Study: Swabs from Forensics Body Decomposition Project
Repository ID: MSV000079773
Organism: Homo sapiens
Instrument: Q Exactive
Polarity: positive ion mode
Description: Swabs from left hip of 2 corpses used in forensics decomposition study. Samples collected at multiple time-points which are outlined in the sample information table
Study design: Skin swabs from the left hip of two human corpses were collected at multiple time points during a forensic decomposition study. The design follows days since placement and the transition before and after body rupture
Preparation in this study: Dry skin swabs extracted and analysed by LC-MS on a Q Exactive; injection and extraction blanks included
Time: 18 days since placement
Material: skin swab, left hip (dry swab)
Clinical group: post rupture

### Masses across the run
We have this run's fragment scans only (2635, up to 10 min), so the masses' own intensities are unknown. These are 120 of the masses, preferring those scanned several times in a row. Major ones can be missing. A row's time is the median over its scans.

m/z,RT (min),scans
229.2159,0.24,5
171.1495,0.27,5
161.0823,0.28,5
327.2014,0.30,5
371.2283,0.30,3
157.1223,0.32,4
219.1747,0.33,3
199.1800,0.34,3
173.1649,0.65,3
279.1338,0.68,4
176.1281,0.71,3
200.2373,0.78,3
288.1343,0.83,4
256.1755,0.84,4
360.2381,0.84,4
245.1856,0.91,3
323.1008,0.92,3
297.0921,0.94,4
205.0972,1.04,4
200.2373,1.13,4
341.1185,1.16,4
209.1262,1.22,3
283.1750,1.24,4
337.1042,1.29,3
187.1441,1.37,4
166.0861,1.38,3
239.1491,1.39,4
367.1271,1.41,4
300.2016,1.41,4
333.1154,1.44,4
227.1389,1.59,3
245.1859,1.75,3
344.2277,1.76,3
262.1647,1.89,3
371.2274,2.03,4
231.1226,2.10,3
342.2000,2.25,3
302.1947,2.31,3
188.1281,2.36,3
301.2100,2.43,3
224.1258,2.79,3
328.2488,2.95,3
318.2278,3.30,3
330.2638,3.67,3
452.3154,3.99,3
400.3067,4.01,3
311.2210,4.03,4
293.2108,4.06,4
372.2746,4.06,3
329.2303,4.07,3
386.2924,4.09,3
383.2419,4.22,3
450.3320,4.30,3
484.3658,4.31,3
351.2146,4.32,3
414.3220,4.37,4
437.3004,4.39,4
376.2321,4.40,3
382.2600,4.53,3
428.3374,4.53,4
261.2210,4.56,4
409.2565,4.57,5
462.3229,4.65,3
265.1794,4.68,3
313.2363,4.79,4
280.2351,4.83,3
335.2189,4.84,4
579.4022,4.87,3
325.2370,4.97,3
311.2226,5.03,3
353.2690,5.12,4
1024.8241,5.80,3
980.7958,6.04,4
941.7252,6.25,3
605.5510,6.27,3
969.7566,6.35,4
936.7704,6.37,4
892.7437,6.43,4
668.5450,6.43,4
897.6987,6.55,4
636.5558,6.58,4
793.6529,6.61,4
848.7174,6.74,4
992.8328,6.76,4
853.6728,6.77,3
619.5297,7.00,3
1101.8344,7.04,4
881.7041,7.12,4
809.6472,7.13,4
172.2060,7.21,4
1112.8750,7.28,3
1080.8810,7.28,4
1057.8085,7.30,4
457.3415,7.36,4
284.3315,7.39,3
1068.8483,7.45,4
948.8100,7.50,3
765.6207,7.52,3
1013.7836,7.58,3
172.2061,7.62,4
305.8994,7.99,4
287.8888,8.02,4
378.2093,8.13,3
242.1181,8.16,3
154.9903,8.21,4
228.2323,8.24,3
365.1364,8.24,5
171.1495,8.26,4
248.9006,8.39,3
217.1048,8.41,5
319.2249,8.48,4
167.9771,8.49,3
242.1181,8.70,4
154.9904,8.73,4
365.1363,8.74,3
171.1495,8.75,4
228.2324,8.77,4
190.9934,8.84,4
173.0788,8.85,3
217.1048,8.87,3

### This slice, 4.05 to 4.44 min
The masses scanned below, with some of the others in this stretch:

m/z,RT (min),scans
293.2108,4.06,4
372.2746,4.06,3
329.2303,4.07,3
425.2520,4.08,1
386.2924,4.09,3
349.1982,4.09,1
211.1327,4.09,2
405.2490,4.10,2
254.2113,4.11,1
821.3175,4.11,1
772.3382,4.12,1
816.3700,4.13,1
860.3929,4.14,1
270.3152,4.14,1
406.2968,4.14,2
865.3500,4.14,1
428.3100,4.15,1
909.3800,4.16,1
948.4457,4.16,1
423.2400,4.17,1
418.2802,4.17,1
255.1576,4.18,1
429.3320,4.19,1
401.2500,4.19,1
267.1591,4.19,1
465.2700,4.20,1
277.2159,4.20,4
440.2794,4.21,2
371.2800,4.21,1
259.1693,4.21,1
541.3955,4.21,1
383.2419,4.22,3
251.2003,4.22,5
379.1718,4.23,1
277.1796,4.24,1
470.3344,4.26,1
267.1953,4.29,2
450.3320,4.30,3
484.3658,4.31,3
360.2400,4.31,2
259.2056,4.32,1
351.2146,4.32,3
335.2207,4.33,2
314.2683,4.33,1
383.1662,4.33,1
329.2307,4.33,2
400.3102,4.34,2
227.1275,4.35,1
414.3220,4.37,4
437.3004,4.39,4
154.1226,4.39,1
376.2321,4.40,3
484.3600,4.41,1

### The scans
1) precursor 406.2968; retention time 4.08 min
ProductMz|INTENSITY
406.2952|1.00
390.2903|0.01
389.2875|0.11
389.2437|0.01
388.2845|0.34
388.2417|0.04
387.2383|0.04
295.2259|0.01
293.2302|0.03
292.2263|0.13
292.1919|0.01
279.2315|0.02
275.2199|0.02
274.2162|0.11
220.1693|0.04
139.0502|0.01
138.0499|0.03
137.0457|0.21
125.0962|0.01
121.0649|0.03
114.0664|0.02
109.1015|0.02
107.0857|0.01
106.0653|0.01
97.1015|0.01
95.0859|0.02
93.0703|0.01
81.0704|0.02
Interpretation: Best ion formula, uncertain: C24H40NO4+. A better scan would help confirm this. Confidence 0.70.
Peak assignments: m/z 81.0704 C6H9+; m/z 95.0859 C7H11+; m/z 109.1015 C8H13+; m/z 121.0649 C8H9O+; m/z 220.1693 C14H22NO+ loss of C10H18O3; m/z 274.2162 C18H28NO+ loss of C6H12O3; m/z 279.2315 C18H31O2+ loss of C6H9NO2; m/z 292.1919 C17H26NO3+ loss of C7H14O; m/z 292.2263 C18H30NO2+ loss of C6H10O2; m/z 388.2845 C24H38NO3+ loss of H2O; m/z 406.2952 C24H40NO4+ (precursor)

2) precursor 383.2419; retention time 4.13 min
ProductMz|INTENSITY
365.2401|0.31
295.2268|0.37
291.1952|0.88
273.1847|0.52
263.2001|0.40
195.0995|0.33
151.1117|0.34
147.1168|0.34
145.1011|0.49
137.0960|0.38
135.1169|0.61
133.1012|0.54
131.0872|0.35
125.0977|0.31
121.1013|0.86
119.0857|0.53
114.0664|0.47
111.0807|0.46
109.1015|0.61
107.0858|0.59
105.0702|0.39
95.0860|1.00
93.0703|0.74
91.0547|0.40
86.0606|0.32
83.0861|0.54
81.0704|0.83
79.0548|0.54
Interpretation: Low-mass fragments fit 147.1168 C11H15+, 145.1011 C11H13+, 135.1169 C10H15+, 133.1012 C10H13+, 119.0857 C9H11+, 114.0664 C4H8N3O+, 111.0807 C7H11O+, 109.1015 C8H13+, 107.0858 C8H11+, 105.0702 C8H9+, 95.0860 C7H11+, 93.0703 C7H9+, 91.0547 C7H7+, 86.0606 C4H8NO+, 83.0861 C6H11+, 81.0704 C6H9+, 79.0548 C6H7+. Often a marker: 91.0547 (benzyl or tropylium); isomers are possible. No formula scored well. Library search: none.

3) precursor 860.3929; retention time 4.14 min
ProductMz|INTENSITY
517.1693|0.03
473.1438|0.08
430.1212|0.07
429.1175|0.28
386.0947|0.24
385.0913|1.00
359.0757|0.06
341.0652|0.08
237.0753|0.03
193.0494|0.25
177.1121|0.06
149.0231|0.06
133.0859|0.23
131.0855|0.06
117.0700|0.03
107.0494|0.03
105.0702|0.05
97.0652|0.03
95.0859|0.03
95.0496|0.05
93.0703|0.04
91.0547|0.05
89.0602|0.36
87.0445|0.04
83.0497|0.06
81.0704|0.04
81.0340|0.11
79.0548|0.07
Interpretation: Likely formula C40H58O19 ([M+NH4]+, ion C40H62NO19+). Confidence 0.79.
Peak assignments: m/z 79.0548 C6H7+; m/z 81.0340 C5H5O+; m/z 81.0704 C6H9+; m/z 83.0497 C5H7O+; m/z 89.0602 C4H9O2+; m/z 91.0547 C7H7+; m/z 93.0703 C7H9+; m/z 95.0496 C6H7O+; m/z 105.0702 C8H9+; m/z 131.0855 C10H11+; m/z 133.0859 C6H13O3+; m/z 149.0231 C8H5O3+; m/z 177.1121 C8H17O4+; m/z 193.0494 C10H9O4+; m/z 341.0652 C18H13O7+; m/z 359.0757 C18H15O8+; m/z 385.0913 C20H17O8+; m/z 429.1175 C22H21O9+; m/z 473.1438 C24H25O10+

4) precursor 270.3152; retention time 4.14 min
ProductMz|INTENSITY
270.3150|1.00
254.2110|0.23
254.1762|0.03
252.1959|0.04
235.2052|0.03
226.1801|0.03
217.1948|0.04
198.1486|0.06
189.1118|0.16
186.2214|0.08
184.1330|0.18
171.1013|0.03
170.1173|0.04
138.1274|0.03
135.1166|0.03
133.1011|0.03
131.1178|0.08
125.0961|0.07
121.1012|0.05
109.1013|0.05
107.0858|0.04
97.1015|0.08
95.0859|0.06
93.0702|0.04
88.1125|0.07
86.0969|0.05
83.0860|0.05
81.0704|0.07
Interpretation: Best ion formula, uncertain: C18H40N+.

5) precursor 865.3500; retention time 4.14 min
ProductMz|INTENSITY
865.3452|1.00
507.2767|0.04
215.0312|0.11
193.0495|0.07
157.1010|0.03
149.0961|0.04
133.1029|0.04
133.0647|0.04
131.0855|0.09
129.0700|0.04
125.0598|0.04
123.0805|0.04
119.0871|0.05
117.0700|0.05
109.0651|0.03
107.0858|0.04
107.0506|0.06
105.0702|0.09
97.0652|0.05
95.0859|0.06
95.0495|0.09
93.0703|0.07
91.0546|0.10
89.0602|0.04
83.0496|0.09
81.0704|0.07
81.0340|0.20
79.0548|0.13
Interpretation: Comes out with scan 3, and the two masses fit one molecule, C40H58O19, as [M+NH4]+ there and [M+Na]+ here. The ion is then C40H58NaO19+.
Peak assignments: m/z 79.0548 C6H7+; m/z 81.0340 C5H5O+; m/z 81.0704 C6H9+; m/z 83.0496 C5H7O+; m/z 89.0602 C4H9O2+; m/z 91.0546 C7H7+; m/z 93.0703 C7H9+; m/z 95.0495 C6H7O+; m/z 95.0859 C7H11+; m/z 97.0652 C6H9O+; m/z 105.0702 C8H9+; m/z 107.0858 C8H11+; m/z 109.0651 C7H9O+; m/z 117.0700 C9H9+; m/z 123.0805 C8H11O+; m/z 125.0598 C7H9O2+; m/z 129.0700 C10H9+; m/z 131.0855 C10H11+; m/z 133.0647 C9H9O+; m/z 149.0961 C10H13O+; m/z 157.1010 C12H13+; m/z 193.0495 C10H9O4+; m/z 215.0312 C10H8NaO4+; m/z 865.3452 C40H58NaO19+ (precursor)

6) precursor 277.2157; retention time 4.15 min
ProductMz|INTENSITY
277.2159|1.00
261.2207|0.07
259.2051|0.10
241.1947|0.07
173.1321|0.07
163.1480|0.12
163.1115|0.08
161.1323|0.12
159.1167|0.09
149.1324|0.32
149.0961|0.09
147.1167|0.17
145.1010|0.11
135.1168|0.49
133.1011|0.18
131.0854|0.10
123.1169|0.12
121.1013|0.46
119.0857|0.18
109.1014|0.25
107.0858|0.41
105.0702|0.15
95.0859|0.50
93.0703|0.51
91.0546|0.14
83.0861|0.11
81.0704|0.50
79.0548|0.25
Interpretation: Ion formula C18H29O2+; adduct and structure open. Confidence 1.00.
Peak assignments: m/z 79.0548 C6H7+ loss of C12H22O2; m/z 81.0704 C6H9+ loss of C12H20O2; m/z 83.0861 C6H11+ loss of C12H18O2; m/z 91.0546 C7H7+ loss of C11H22O2; m/z 93.0703 C7H9+ loss of C11H20O2; m/z 95.0859 C7H11+ loss of C11H18O2; m/z 105.0702 C8H9+ loss of C10H20O2; m/z 107.0858 C8H11+ loss of C10H18O2; m/z 109.1014 C8H13+ loss of C10H16O2; m/z 119.0857 C9H11+ loss of C9H18O2; m/z 123.1169 C9H15+ loss of C9H14O2; m/z 131.0854 C10H11+ loss of C8H18O2; m/z 133.1011 C10H13+ loss of C8H16O2; m/z 135.1168 C10H15+ loss of C8H14O2; m/z 145.1010 C11H13+ loss of C7H16O2; m/z 147.1167 C11H15+ loss of C7H14O2; m/z 149.0961 C10H13O+ loss of C8H16O; m/z 149.1324 C11H17+ loss of C7H12O2; m/z 159.1167 C12H15+ loss of C6H14O2; m/z 161.1323 C12H17+ loss of C6H12O2; m/z 163.1115 C11H15O+ loss of C7H14O; m/z 163.1480 C12H19+ loss of C6H10O2; m/z 173.1321 C13H17+ loss of C5H12O2; m/z 241.1947 C18H25+ loss of 2 H2O; m/z 259.2051 C18H27O+ loss of H2O; m/z 277.2159 C18H29O2+ (precursor)

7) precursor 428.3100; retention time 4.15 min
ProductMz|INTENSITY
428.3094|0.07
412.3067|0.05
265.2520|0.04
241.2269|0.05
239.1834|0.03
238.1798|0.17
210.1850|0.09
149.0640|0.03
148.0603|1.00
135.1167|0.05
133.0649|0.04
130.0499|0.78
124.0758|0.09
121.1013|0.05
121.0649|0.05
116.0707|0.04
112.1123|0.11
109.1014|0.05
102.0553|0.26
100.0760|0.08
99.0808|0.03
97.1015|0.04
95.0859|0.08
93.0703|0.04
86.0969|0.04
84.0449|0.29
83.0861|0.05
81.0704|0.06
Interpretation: Low-mass fragments fit 130.0499 C5H8NO3+, 124.0758 C7H10NO+, 112.1123 C7H14N+, 102.0553 C4H8NO2+, 100.0760 C5H10NO+, 95.0859 C7H11+, 84.0449 C4H6NO+, 81.0704 C6H9+. Often a marker: 84.0449 (glutamate or glutamine fragment); isomers are possible. No formula scored well. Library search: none.

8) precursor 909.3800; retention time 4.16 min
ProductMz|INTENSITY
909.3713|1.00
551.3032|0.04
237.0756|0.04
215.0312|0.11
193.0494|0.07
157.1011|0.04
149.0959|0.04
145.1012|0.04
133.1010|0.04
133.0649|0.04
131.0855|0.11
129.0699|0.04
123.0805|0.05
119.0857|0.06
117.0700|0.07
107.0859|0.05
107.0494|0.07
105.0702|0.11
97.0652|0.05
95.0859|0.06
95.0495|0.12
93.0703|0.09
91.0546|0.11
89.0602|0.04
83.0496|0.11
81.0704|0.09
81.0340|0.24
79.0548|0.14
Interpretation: Low-mass fragments fit 157.1011 C12H13+, 145.1012 C11H13+, 133.1010 C10H13+, 131.0855 C10H11+, 129.0699 C10H9+, 123.0805 C8H11O+, 119.0857 C9H11+, 117.0700 C9H9+, 107.0859 C8H11+, 107.0494 C7H7O+, 105.0702 C8H9+, 97.0652 C6H9O+, 95.0859 C7H11+, 95.0495 C6H7O+, 93.0703 C7H9+, 91.0546 C7H7+, 89.0602 C4H9O2+, 83.0496 C5H7O+, 81.0704 C6H9+, 81.0340 C5H5O+, 79.0548 C6H7+. Often a marker: 91.0546 (benzyl or tropylium), 89.0602 (polyethylene glycol unit); isomers are possible. No formula scored well. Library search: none.

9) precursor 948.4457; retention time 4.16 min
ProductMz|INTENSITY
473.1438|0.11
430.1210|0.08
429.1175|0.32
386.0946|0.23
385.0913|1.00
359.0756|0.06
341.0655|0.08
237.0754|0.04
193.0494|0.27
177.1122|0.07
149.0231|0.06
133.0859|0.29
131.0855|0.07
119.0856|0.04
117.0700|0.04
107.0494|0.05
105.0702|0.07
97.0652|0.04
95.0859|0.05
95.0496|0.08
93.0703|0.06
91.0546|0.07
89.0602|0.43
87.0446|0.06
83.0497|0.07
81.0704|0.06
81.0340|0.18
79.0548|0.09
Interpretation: Low-mass fragments fit 133.0859 C6H13O3+, 131.0855 C10H11+, 105.0702 C8H9+, 95.0859 C7H11+, 95.0496 C6H7O+, 93.0703 C7H9+, 91.0546 C7H7+, 89.0602 C4H9O2+, 87.0446 C4H7O2+, 83.0497 C5H7O+, 81.0704 C6H9+, 81.0340 C5H5O+, 79.0548 C6H7+. Often a marker: 133.0859 (polyethylene glycol unit), 89.0602 (polyethylene glycol unit); isomers are possible. No formula scored well. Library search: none.

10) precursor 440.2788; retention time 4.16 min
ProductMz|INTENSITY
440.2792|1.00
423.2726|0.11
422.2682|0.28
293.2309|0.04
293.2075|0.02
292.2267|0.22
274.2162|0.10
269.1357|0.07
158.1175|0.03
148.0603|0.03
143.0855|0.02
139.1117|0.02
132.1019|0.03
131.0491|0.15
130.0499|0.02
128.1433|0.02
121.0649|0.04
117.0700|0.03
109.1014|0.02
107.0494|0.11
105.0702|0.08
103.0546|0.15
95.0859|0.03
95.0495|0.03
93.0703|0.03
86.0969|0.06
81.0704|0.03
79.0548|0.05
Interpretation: Best ion formula, uncertain: C27H38NO4+. Confidence 0.78.
Peak assignments: m/z 79.0548 C6H7+; m/z 81.0704 C6H9+; m/z 86.0969 C5H12N+; m/z 93.0703 C7H9+; m/z 95.0495 C6H7O+; m/z 95.0859 C7H11+; m/z 103.0546 C8H7+; m/z 105.0702 C8H9+; m/z 107.0494 C7H7O+; m/z 109.1014 C8H13+; m/z 117.0700 C9H9+; m/z 121.0649 C8H9O+; m/z 128.1433 C8H18N+; m/z 130.0499 C5H8NO3+; m/z 131.0491 C9H7O+; m/z 132.1019 C6H14NO2+; m/z 139.1117 C9H15O+; m/z 143.0855 C11H11+; m/z 148.0603 C5H10NO4+; m/z 158.1175 C8H16NO2+; m/z 274.2162 C18H28NO+ loss of C9H10O3; m/z 292.2267 C18H30NO2+ loss of C9H8O2; m/z 422.2682 C27H36NO3+ loss of H2O; m/z 440.2792 C27H38NO4+ (precursor)

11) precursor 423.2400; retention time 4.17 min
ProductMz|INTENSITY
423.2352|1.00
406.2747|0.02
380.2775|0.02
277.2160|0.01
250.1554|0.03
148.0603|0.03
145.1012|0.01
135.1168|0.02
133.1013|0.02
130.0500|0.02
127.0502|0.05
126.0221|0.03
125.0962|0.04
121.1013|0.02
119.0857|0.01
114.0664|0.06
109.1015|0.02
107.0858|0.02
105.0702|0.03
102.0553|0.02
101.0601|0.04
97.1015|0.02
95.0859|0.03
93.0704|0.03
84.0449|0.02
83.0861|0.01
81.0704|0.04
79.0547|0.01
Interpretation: Low-mass fragments fit 145.1012 C11H13+, 135.1168 C10H15+, 133.1013 C10H13+, 130.0500 C5H8NO3+, 127.0502 C5H7N2O2+, 125.0962 C8H13O+, 119.0857 C9H11+, 114.0664 C4H8N3O+, 109.1015 C8H13+, 107.0858 C8H11+, 105.0702 C8H9+, 102.0553 C4H8NO2+, 101.0601 C5H9O2+, 97.1015 C7H13+, 95.0859 C7H11+, 93.0704 C7H9+, 84.0449 C4H6NO+, 83.0861 C6H11+, 81.0704 C6H9+, 79.0547 C6H7+. Often a marker: 84.0449 (glutamate or glutamine fragment); isomers are possible. No formula scored well. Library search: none.

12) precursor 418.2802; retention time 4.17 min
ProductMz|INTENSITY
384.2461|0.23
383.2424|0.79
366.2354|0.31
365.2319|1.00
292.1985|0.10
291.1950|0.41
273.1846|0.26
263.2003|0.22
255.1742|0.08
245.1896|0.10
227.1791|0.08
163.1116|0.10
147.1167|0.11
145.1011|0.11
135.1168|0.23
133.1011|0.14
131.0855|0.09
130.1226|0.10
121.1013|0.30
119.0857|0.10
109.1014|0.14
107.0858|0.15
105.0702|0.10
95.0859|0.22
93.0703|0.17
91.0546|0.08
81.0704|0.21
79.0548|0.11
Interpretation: A weak lead: MG 18:3;O3, C21H36O7, [M+NH4]+. Confidence 0.56.
Peak assignments: m/z 79.0548 C6H7+; m/z 81.0704 C6H9+; m/z 91.0546 C7H7+; m/z 93.0703 C7H9+; m/z 95.0859 C7H11+; m/z 105.0702 C8H9+; m/z 107.0858 C8H11+; m/z 109.1014 C8H13+; m/z 119.0857 C9H11+; m/z 131.0855 C10H11+; m/z 133.1011 C10H13+; m/z 135.1168 C10H15+; m/z 145.1011 C11H13+; m/z 147.1167 C11H15+; m/z 163.1116 C11H15O+; m/z 227.1791 C17H23+; m/z 255.1742 C18H23O+; m/z 273.1846 C18H25O2+; m/z 291.1950 C18H27O3+; m/z 365.2319 C21H33O5+ loss of 2 H2O + NH3; m/z 383.2424 C21H35O6+ loss of H2O + NH3

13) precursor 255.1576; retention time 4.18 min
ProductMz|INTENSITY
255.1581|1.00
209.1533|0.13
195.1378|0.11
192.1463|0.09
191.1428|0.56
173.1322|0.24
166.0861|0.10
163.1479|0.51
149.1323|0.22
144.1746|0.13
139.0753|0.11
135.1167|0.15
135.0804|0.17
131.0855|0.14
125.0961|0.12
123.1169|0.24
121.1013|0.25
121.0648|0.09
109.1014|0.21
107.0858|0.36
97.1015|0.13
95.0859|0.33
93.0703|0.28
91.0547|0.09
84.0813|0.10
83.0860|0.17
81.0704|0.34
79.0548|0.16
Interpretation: Neutral losses: CH2O2 to 209.1533, C2H4O2 to 195.1378, CH2O2 + H2O to 191.1428, C5H8O4 to 123.1169. Low-mass fragments fit 163.1479 C12H19+, 149.1323 C11H17+, 135.1167 C10H15+, 123.1169 C9H15+, 121.0648 C8H9O+, 109.1014 C8H13+, 107.0858 C8H11+, 97.1015 C7H13+, 95.0859 C7H11+, 93.0703 C7H9+, 91.0547 C7H7+, 84.0813 C5H10N+, 83.0860 C6H11+. Often a marker: 91.0547 (benzyl or tropylium), 84.0813 (lysine or pipecolate immonium); isomers are possible. Ranked ion formulas (unconfirmed): C13H20N4Na+ 0.08. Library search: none.

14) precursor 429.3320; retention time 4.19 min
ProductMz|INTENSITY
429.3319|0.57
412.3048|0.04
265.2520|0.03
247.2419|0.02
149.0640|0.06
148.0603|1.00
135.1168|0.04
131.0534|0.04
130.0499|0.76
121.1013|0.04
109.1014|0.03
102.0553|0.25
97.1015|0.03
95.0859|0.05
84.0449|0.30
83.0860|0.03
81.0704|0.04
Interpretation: A weak lead: FA 18:1 amide of glutamic acid, C23H41NO5, [M+NH4]+. Confidence 0.62.
Peak assignments: m/z 84.0449 C4H6NO+; m/z 95.0859 C7H11+; m/z 102.0553 C4H8NO2+; m/z 130.0499 C5H8NO3+; m/z 148.0603 C5H10NO4+; m/z 412.3048 C23H42NO5+ loss of NH3; m/z 429.3319 C23H45N2O5+ (precursor)

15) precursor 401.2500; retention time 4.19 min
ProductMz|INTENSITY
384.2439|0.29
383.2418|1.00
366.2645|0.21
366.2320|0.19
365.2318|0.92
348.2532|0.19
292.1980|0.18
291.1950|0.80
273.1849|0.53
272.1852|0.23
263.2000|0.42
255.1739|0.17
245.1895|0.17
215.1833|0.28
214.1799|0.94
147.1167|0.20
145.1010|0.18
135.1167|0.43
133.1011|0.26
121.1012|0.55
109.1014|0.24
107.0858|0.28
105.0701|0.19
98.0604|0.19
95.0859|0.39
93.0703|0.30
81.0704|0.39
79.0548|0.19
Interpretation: Neutral losses: H2O to 383.2418. Low-mass fragments fit 147.1167 C11H15+, 145.1010 C11H13+, 135.1167 C10H15+, 133.1011 C10H13+, 109.1014 C8H13+, 107.0858 C8H11+, 105.0701 C8H9+, 98.0604 C5H8NO+, 95.0859 C7H11+, 93.0703 C7H9+, 81.0704 C6H9+, 79.0548 C6H7+. No formula scored well. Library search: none.

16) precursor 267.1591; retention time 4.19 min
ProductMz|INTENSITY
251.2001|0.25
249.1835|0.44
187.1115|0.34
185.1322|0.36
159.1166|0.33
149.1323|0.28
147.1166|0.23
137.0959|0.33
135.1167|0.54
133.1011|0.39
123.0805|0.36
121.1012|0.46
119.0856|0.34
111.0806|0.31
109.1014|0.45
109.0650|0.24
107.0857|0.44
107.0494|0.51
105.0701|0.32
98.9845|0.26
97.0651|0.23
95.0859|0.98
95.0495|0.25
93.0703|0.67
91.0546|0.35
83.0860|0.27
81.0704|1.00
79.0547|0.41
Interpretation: Ion formula C15H23O4+; adduct and structure open. Confidence 0.99.
Peak assignments: m/z 79.0547 C6H7+ loss of C9H16O4; m/z 81.0704 C6H9+ loss of C9H14O4; m/z 83.0860 C6H11+ loss of C9H12O4; m/z 91.0546 C7H7+ loss of C8H16O4; m/z 93.0703 C7H9+ loss of C8H14O4; m/z 95.0495 C6H7O+ loss of C9H16O3; m/z 95.0859 C7H11+ loss of C8H12O4; m/z 97.0651 C6H9O+ loss of C9H14O3; m/z 105.0701 C8H9+ loss of C7H14O4; m/z 107.0494 C7H7O+ loss of C8H16O3; m/z 107.0857 C8H11+ loss of C7H12O4; m/z 109.0650 C7H9O+ loss of C8H14O3; m/z 109.1014 C8H13+ loss of C7H10O4; m/z 111.0806 C7H11O+ loss of C8H12O3; m/z 119.0856 C9H11+ loss of C6H12O4; m/z 123.0805 C8H11O+ loss of C7H12O3; m/z 133.1011 C10H13+ loss of C5H10O4; m/z 135.1167 C10H15+ loss of C5H8O4; m/z 137.0959 C9H13O+ loss of C6H10O3; m/z 147.1166 C11H15+ loss of C4H8O4; m/z 149.1323 C11H17+ loss of C4H6O4; m/z 159.1166 C12H15+ loss of C3H8O4; m/z 185.1322 C14H17+; m/z 187.1115 C13H15O+

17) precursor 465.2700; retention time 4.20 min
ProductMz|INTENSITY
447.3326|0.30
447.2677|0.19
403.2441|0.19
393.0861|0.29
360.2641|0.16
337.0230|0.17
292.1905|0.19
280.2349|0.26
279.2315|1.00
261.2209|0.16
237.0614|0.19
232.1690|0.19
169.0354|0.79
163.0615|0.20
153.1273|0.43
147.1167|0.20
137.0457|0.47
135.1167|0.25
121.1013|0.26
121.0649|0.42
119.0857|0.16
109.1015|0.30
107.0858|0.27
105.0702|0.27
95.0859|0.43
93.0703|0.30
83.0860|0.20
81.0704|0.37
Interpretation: Low-mass fragments fit 147.1167 C11H15+, 135.1167 C10H15+, 121.0649 C8H9O+, 119.0857 C9H11+, 109.1015 C8H13+, 107.0858 C8H11+, 105.0702 C8H9+, 95.0859 C7H11+, 93.0703 C7H9+, 83.0860 C6H11+, 81.0704 C6H9+. Ranked ion formulas (unconfirmed): C23H37N4O6+ 0.14. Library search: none.

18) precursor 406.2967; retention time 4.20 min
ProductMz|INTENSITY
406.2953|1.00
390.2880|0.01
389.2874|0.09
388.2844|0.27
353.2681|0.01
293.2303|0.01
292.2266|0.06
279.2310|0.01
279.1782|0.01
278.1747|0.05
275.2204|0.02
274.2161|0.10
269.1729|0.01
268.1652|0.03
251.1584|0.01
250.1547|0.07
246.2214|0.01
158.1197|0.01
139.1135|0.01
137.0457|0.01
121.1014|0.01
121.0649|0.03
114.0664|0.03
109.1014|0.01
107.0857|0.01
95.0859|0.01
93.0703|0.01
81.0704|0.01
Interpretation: Low-mass fragments fit 121.0649 C8H9O+, 114.0664 C4H8N3O+. No formula scored well. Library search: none.

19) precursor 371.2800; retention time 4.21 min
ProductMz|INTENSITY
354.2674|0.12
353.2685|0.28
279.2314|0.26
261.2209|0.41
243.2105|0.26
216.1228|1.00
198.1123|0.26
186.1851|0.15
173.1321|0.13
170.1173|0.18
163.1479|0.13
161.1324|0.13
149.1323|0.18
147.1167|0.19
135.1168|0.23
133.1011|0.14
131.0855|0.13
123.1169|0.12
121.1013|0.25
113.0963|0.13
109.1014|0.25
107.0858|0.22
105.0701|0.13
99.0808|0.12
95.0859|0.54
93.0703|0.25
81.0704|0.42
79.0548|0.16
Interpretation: Best ion formula, uncertain: C21H39O5+. Another ion of the same compound would help confirm this. Confidence 0.88.
Peak assignments: m/z 79.0548 C6H7+; m/z 81.0704 C6H9+; m/z 93.0703 C7H9+; m/z 95.0859 C7H11+; m/z 99.0808 C6H11O+; m/z 105.0701 C8H9+; m/z 107.0858 C8H11+; m/z 109.1014 C8H13+; m/z 113.0963 C7H13O+; m/z 123.1169 C9H15+; m/z 131.0855 C10H11+; m/z 133.1011 C10H13+; m/z 135.1168 C10H15+; m/z 147.1167 C11H15+; m/z 149.1323 C11H17+; m/z 161.1324 C12H17+; m/z 163.1479 C12H19+; m/z 173.1321 C13H17+; m/z 243.2105 C18H27+; m/z 261.2209 C18H29O+; m/z 279.2314 C18H31O2+ loss of C3H8O3; m/z 353.2685 C21H37O4+ loss of H2O

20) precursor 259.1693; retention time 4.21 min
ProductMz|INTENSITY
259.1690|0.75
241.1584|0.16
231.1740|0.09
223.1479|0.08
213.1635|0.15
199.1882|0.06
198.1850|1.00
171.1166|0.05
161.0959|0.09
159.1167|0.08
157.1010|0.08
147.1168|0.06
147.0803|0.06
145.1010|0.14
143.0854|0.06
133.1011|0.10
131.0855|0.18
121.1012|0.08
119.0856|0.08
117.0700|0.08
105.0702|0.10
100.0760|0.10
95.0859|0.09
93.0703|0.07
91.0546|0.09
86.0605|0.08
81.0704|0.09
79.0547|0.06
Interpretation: Ion formula C17H23O2+; adduct and structure open.

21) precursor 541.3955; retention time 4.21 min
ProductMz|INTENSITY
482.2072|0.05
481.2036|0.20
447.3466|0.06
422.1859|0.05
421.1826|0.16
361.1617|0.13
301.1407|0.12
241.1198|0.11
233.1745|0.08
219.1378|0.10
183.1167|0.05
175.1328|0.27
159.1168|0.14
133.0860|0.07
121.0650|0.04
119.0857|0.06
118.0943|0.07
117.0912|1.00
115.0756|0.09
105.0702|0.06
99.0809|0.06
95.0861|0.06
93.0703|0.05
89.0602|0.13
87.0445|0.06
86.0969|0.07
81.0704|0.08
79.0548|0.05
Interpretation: [M+H]+ of C27H56O10, probably PPG (9), CC(O)COC(C)COC(C)COC(C)COC(C)COC(C)COC(C)COC(C)COC(C)CO. Confidence 0.82. Class: Organooxygen compounds.
Peak assignments: m/z 79.0548 C6H7+; m/z 81.0704 C6H9+; m/z 87.0445 C4H7O2+; m/z 89.0602 C4H9O2+ (piece *COC(C)CO); m/z 93.0703 C7H9+; m/z 95.0861 C7H11+; m/z 99.0809 C6H11O+; m/z 105.0702 C8H9+; m/z 115.0756 C6H11O2+; m/z 117.0912 C6H13O2+; m/z 119.0857 C9H11+; m/z 121.0650 C8H9O+; m/z 133.0860 C6H13O3+; m/z 159.1168 C12H15+; m/z 175.1328 C9H19O3+; m/z 183.1167 C14H15+; m/z 219.1378 C14H19O2+; m/z 233.1745 C12H25O4+
Structure candidates for C27H56O10 [M+H]+, most likely first: 0.82 PPG (9), CC(O)COC(C)COC(C)COC(C)COC(C)COC(C)COC(C)COC(C)COC(C)CO; 0.18 other

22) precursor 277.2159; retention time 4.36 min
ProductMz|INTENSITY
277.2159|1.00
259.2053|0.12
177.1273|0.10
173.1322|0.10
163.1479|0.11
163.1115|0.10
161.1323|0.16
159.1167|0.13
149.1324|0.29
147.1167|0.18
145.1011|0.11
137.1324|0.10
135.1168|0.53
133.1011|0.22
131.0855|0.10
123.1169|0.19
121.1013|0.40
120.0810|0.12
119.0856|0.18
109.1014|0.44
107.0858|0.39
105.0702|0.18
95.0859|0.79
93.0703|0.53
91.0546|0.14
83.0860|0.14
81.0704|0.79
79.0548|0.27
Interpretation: Precursor ion composition C18H29O2+; no structure assigned.
Peak assignments: m/z 79.0548 C6H7+ loss of C12H22O2; m/z 81.0704 C6H9+ loss of C12H20O2; m/z 83.0860 C6H11+ loss of C12H18O2; m/z 91.0546 C7H7+ loss of C11H22O2; m/z 93.0703 C7H9+ loss of C11H20O2; m/z 95.0859 C7H11+ loss of C11H18O2; m/z 105.0702 C8H9+ loss of C10H20O2; m/z 107.0858 C8H11+ loss of C10H18O2; m/z 109.1014 C8H13+ loss of C10H16O2; m/z 119.0856 C9H11+ loss of C9H18O2; m/z 123.1169 C9H15+ loss of C9H14O2; m/z 131.0855 C10H11+ loss of C8H18O2; m/z 133.1011 C10H13+ loss of C8H16O2; m/z 135.1168 C10H15+ loss of C8H14O2; m/z 137.1324 C10H17+ loss of C8H12O2; m/z 145.1011 C11H13+ loss of C7H16O2; m/z 147.1167 C11H15+ loss of C7H14O2; m/z 149.1324 C11H17+ loss of C7H12O2; m/z 159.1167 C12H15+ loss of C6H14O2; m/z 161.1323 C12H17+ loss of C6H12O2; m/z 163.1115 C11H15O+ loss of C7H14O; m/z 163.1479 C12H19+ loss of C6H10O2; m/z 173.1322 C13H17+ loss of C5H12O2; m/z 177.1273 C12H17O+ loss of C6H12O; m/z 259.2053 C18H27O+ loss of H2O; m/z 277.2159 C18H29O2+ (precursor)

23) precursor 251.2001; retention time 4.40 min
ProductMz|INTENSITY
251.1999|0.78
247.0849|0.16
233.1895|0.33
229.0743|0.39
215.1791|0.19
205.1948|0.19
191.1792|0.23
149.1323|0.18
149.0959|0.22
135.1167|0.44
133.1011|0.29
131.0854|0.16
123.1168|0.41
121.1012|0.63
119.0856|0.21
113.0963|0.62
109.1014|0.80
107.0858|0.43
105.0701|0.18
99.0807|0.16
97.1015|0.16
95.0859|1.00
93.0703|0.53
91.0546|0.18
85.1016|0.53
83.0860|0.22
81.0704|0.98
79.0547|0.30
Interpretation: Ion formula C16H27O2+; adduct and structure open. Confidence 1.00.
Peak assignments: m/z 79.0547 C6H7+ loss of C10H20O2; m/z 81.0704 C6H9+ loss of C10H18O2; m/z 83.0860 C6H11+ loss of C10H16O2; m/z 85.1016 C6H13+ loss of C10H14O2; m/z 91.0546 C7H7+ loss of C9H20O2; m/z 93.0703 C7H9+ loss of C9H18O2; m/z 95.0859 C7H11+ loss of C9H16O2; m/z 97.1015 C7H13+ loss of C9H14O2; m/z 99.0807 C6H11O+ loss of C10H16O; m/z 105.0701 C8H9+ loss of C8H18O2; m/z 107.0858 C8H11+ loss of C8H16O2; m/z 109.1014 C8H13+ loss of C8H14O2; m/z 113.0963 C7H13O+ loss of C9H14O; m/z 119.0856 C9H11+ loss of C7H16O2; m/z 123.1168 C9H15+ loss of C7H12O2; m/z 131.0854 C10H11+; m/z 133.1011 C10H13+ loss of C6H14O2; m/z 135.1167 C10H15+ loss of C6H12O2; m/z 149.0959 C10H13O+ loss of C6H14O; m/z 149.1323 C11H17+ loss of C5H10O2; m/z 191.1792 C14H23+ loss of C2H4O2; m/z 205.1948 C15H25+ loss of CH2O2; m/z 215.1791 C16H23+ loss of 2 H2O; m/z 233.1895 C16H25O+ loss of H2O; m/z 251.1999 C16H27O2+ (precursor)

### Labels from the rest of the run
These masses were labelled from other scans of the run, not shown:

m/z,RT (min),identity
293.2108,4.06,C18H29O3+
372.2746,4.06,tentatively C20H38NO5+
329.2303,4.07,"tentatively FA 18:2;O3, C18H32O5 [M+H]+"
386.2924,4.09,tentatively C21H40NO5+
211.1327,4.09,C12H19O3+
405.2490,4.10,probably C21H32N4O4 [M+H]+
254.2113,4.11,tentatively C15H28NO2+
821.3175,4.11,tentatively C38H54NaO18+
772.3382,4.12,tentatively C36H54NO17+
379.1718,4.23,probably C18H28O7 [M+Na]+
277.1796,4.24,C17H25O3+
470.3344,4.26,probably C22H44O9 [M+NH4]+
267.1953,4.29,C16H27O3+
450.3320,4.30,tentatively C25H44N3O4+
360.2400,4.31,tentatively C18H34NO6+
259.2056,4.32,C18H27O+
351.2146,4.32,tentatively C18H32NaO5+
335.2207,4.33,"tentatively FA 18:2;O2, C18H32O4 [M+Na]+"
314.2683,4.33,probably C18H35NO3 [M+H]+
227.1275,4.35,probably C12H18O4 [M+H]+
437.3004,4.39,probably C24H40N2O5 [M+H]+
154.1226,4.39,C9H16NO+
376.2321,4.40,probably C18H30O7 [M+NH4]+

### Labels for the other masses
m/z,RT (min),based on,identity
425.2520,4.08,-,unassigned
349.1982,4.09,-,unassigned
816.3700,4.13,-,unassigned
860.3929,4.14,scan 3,probably C40H58O19 [M+NH4]+
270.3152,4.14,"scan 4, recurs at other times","tentatively C18H40N+ (perhaps background, or a peak's tail)"
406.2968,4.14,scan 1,tentatively C24H40NO4+
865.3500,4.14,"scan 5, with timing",probably [M+Na]+ of the molecule that gives 860.3929 (C40H58O19)
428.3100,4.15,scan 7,unassigned
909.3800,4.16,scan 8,unassigned
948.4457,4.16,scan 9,unassigned
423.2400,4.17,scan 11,unassigned
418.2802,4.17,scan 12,"tentatively MG 18:3;O3, C21H36O7 [M+NH4]+"
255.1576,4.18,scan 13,unassigned
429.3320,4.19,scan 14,"tentatively FA 18:1 amide of glutamic acid, C23H41NO5 [M+NH4]+"
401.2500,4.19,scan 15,unassigned
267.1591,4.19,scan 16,C15H23O4+
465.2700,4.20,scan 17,unassigned
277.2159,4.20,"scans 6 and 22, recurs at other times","C18H29O2+ (perhaps background, or a peak's tail)"
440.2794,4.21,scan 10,tentatively C27H38NO4+
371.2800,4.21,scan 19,tentatively C21H39O5+
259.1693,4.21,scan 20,probably C17H23O2+
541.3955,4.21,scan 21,"likely PPG (9), C27H56O10 [M+H]+, usually a lab contaminant"
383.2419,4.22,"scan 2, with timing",probably [M+H-H2O]+ of the molecule that gives 418.2802 (tentatively MG 18:3;O3)
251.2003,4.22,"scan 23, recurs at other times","C16H27O2+ (perhaps background, or a peak's tail)"
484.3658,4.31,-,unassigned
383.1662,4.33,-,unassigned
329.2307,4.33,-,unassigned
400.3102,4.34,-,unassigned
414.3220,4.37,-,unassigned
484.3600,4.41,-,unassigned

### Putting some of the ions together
- At 4.14 min, 2 masses probably come from one molecule, C40H58O19: 860.3929 [M+NH4]+ and 865.3500 [M+Na]+.
- At 4.17 min, 2 masses probably come from one molecule, tentatively MG 18:3;O3 (C21H36O7): 418.2802 [M+NH4]+ and 383.2419 [M+H-H2O]+.